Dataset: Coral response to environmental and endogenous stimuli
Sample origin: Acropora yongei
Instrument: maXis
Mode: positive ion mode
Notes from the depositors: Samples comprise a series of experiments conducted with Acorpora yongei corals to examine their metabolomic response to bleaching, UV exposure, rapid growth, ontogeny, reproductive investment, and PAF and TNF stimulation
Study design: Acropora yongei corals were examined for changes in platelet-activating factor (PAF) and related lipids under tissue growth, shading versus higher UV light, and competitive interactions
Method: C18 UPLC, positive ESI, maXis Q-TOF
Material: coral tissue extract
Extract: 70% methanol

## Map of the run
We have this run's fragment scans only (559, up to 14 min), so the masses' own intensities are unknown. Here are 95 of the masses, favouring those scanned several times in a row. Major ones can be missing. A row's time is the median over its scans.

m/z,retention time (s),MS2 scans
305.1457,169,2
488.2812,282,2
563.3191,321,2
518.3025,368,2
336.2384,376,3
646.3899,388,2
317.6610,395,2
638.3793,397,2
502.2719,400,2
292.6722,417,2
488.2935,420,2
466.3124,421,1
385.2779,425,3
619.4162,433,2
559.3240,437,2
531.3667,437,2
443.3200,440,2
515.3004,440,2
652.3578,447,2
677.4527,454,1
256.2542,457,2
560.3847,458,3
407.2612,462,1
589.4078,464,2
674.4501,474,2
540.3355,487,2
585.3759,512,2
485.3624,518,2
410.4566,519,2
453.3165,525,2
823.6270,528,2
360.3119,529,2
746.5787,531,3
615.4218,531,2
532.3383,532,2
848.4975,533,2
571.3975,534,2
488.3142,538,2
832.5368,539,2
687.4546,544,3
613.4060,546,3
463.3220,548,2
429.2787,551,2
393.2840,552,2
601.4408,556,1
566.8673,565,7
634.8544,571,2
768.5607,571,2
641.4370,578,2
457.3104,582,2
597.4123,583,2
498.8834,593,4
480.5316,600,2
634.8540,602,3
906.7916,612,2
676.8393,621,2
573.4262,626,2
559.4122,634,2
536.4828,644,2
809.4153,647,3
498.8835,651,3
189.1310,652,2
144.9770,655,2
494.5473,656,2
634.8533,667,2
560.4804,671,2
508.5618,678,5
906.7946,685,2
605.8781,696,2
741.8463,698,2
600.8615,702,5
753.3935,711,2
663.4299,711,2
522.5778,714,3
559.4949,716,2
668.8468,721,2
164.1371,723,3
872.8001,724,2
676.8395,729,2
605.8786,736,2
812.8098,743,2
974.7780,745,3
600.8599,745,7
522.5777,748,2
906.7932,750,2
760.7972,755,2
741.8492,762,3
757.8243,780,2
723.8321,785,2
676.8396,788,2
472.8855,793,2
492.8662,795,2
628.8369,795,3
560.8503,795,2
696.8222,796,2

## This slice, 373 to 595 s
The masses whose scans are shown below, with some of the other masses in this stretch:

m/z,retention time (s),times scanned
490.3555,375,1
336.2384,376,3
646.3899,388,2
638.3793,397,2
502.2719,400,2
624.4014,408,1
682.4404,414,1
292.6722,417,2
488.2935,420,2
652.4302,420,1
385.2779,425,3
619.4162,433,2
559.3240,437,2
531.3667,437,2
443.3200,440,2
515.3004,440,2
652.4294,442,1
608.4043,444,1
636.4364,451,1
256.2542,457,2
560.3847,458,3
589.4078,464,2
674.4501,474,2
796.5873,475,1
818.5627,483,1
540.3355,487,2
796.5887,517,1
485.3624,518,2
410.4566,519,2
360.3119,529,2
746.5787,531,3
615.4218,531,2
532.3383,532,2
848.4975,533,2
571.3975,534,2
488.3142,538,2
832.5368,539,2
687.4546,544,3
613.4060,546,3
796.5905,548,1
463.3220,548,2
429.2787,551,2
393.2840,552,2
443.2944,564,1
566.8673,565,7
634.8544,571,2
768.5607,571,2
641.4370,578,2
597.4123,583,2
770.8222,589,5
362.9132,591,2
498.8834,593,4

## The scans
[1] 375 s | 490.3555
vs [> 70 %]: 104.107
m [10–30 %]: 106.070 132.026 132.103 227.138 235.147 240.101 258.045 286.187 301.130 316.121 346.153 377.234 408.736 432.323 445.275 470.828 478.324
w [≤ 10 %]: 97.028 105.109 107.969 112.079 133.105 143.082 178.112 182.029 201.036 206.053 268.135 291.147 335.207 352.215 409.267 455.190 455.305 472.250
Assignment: Best ion formula, uncertain: C29H48NO5+. A better scan would help confirm this.

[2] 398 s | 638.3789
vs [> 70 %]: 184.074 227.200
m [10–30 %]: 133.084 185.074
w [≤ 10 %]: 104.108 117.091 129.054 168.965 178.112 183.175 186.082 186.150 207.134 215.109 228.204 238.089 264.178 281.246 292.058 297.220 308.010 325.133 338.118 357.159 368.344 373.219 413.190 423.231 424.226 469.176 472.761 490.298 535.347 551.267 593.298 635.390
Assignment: Tentatively the lipid PC 26:6 (C34H56NO8P, [M+H]+). A better scan would help confirm this.

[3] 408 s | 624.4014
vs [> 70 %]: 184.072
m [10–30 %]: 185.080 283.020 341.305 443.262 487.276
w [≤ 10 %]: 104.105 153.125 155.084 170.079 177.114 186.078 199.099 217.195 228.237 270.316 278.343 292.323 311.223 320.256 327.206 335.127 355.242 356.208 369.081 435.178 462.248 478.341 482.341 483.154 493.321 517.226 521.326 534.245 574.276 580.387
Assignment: Tentatively the lipid LPC 26:6 (C34H58NO7P, [M+H]+).

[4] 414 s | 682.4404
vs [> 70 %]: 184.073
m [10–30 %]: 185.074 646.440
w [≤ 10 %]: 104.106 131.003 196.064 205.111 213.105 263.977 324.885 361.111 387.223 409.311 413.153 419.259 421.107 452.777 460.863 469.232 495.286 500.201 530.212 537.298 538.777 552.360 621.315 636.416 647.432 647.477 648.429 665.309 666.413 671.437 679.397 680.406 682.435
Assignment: Best ion formula, uncertain: C37H65NO8P+. A better scan would help confirm this.

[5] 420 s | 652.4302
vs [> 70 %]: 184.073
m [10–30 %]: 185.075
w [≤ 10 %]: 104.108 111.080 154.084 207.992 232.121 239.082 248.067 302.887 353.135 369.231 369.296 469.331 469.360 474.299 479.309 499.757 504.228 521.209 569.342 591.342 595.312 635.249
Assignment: Tentatively the lipid LPC 28:6 (C36H62NO7P, [M+H]+).

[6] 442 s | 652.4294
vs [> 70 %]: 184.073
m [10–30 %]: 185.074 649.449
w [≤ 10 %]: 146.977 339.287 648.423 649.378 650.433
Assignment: Tentatively the lipid LPC 28:6 (C36H62NO7P, [M+H]+).

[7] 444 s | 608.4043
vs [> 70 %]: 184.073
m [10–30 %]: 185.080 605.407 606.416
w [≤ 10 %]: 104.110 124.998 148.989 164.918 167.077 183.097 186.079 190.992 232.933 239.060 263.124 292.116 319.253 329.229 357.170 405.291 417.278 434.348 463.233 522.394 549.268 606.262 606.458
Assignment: Tentatively the lipid LPC 26:5 (C34H60NO7P, [M+H-H2O]+). A better scan would help confirm this.

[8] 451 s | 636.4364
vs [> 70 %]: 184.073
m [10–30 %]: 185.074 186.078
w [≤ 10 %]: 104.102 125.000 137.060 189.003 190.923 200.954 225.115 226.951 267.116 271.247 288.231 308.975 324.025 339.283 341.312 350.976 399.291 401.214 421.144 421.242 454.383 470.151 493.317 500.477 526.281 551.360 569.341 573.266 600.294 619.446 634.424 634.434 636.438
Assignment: Best ion formula, uncertain: C36H63NO6P+.

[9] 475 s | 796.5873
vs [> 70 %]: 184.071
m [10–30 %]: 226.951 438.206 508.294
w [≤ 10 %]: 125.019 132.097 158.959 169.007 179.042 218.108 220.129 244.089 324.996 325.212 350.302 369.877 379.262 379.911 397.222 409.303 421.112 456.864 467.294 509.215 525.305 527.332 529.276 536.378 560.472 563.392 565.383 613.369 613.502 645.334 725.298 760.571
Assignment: Best ion formula, uncertain: C45H83NO8P+.

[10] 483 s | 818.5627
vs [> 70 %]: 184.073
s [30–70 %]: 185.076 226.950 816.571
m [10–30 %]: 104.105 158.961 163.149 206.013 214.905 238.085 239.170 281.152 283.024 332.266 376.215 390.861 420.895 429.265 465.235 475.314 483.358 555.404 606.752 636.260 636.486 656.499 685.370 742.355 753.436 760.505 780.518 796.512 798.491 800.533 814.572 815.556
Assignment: Best ion formula, uncertain: C45H82NNaO8P+. Another ion of the same compound would help confirm this.

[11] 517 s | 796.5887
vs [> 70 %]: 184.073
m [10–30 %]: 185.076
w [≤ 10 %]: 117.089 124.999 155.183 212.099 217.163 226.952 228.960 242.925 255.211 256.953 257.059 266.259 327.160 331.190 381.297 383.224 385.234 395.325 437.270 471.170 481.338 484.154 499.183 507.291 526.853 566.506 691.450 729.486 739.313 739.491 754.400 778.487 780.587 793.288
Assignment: Best ion formula, uncertain: C45H83NO8P+.

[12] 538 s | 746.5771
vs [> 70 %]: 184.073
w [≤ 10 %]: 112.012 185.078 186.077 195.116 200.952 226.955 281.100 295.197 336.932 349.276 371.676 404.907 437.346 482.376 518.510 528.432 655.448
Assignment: Best ion formula, uncertain: C41H81NO8P+. A better scan would help confirm this.

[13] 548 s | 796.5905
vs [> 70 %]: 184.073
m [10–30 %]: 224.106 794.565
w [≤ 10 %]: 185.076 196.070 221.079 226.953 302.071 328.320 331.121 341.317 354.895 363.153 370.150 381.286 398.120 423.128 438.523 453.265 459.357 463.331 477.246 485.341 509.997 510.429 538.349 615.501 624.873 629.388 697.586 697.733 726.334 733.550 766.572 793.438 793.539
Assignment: Best ion formula, uncertain: C45H83NO8P+.

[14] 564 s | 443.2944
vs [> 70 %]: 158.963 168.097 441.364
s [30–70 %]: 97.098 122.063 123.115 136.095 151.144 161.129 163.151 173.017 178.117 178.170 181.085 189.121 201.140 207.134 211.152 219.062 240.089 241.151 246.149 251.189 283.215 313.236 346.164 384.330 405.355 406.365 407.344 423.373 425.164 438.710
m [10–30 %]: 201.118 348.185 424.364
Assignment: Best ion formula, uncertain: C26H39N2O4+. A better scan would help confirm this.

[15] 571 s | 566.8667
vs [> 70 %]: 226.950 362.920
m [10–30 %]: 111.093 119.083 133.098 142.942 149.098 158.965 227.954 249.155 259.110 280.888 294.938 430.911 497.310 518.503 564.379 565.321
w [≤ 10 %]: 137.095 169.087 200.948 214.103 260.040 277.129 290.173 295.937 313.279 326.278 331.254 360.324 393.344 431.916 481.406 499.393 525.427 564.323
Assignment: Likely inorganic or metal-containing ion. A better scan would help confirm this.

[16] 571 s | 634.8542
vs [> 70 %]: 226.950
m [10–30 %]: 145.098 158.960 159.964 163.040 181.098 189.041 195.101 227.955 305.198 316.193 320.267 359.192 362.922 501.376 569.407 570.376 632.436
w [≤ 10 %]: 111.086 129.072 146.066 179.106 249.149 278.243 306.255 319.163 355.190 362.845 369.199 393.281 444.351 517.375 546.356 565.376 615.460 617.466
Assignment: Likely inorganic or metal-containing ion. A better scan would help confirm this.

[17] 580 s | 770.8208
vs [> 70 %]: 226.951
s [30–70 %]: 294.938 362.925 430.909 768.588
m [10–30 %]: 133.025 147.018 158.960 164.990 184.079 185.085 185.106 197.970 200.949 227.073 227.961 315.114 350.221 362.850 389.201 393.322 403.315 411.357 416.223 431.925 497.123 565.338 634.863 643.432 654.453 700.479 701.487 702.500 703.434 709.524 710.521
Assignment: Likely salt cluster ion: C8H13O23S2Na10+. A better scan would help confirm this.

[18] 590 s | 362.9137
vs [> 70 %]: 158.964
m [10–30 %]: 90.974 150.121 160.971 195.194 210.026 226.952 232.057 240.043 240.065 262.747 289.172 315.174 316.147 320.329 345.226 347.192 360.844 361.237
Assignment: Likely inorganic or metal-containing ion. A better scan would help confirm this.

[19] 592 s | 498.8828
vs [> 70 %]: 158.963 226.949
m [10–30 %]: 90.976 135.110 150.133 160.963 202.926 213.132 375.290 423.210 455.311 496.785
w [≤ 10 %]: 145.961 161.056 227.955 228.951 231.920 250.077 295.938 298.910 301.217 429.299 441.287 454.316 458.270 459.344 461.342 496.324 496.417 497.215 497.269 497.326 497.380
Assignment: Likely inorganic or metal-containing ion. A better scan would help confirm this.

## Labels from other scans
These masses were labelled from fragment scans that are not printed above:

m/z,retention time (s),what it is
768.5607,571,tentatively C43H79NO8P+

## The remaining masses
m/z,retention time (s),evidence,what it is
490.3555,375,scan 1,tentatively C29H48NO5+
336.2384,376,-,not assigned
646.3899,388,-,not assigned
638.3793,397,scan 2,"tentatively PC 26:6, C34H56NO8P [M+H]+"
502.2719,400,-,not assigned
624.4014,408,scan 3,"tentatively LPC 26:6, C34H58NO7P [M+H]+"
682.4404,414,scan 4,tentatively C37H65NO8P+
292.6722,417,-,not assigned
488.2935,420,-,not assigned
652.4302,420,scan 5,"tentatively LPC 28:6, C36H62NO7P [M+H]+"
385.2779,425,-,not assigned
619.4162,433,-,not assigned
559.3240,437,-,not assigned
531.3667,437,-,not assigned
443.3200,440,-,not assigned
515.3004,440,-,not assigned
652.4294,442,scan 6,"tentatively LPC 28:6, C36H62NO7P [M+H]+"
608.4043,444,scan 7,"tentatively LPC 26:5, C34H60NO7P [M+H-H2O]+"
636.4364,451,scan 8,tentatively C36H63NO6P+
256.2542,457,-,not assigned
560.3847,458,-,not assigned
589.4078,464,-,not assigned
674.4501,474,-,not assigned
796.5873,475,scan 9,tentatively C45H83NO8P+
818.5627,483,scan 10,tentatively C45H82NNaO8P+
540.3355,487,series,"likely a PEG-type polymer or detergent, in a series with steps of C2H4O"
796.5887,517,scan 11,tentatively C45H83NO8P+
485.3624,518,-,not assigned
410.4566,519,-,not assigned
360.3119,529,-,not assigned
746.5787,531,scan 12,tentatively C41H81NO8P+
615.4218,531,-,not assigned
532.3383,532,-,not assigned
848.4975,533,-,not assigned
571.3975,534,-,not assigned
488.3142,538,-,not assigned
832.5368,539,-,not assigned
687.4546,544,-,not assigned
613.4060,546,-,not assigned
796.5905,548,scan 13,tentatively C45H83NO8P+
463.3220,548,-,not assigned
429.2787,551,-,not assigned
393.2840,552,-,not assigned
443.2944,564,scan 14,tentatively C26H39N2O4+
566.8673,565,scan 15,probably an inorganic or metal-containing ion
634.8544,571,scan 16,probably an inorganic or metal-containing ion
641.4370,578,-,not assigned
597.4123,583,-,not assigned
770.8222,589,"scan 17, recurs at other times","probably a salt cluster ion (perhaps background, or a peak's tail)"
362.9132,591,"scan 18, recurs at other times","probably an inorganic or metal-containing ion (perhaps background, or a peak's tail)"
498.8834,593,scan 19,probably an inorganic or metal-containing ion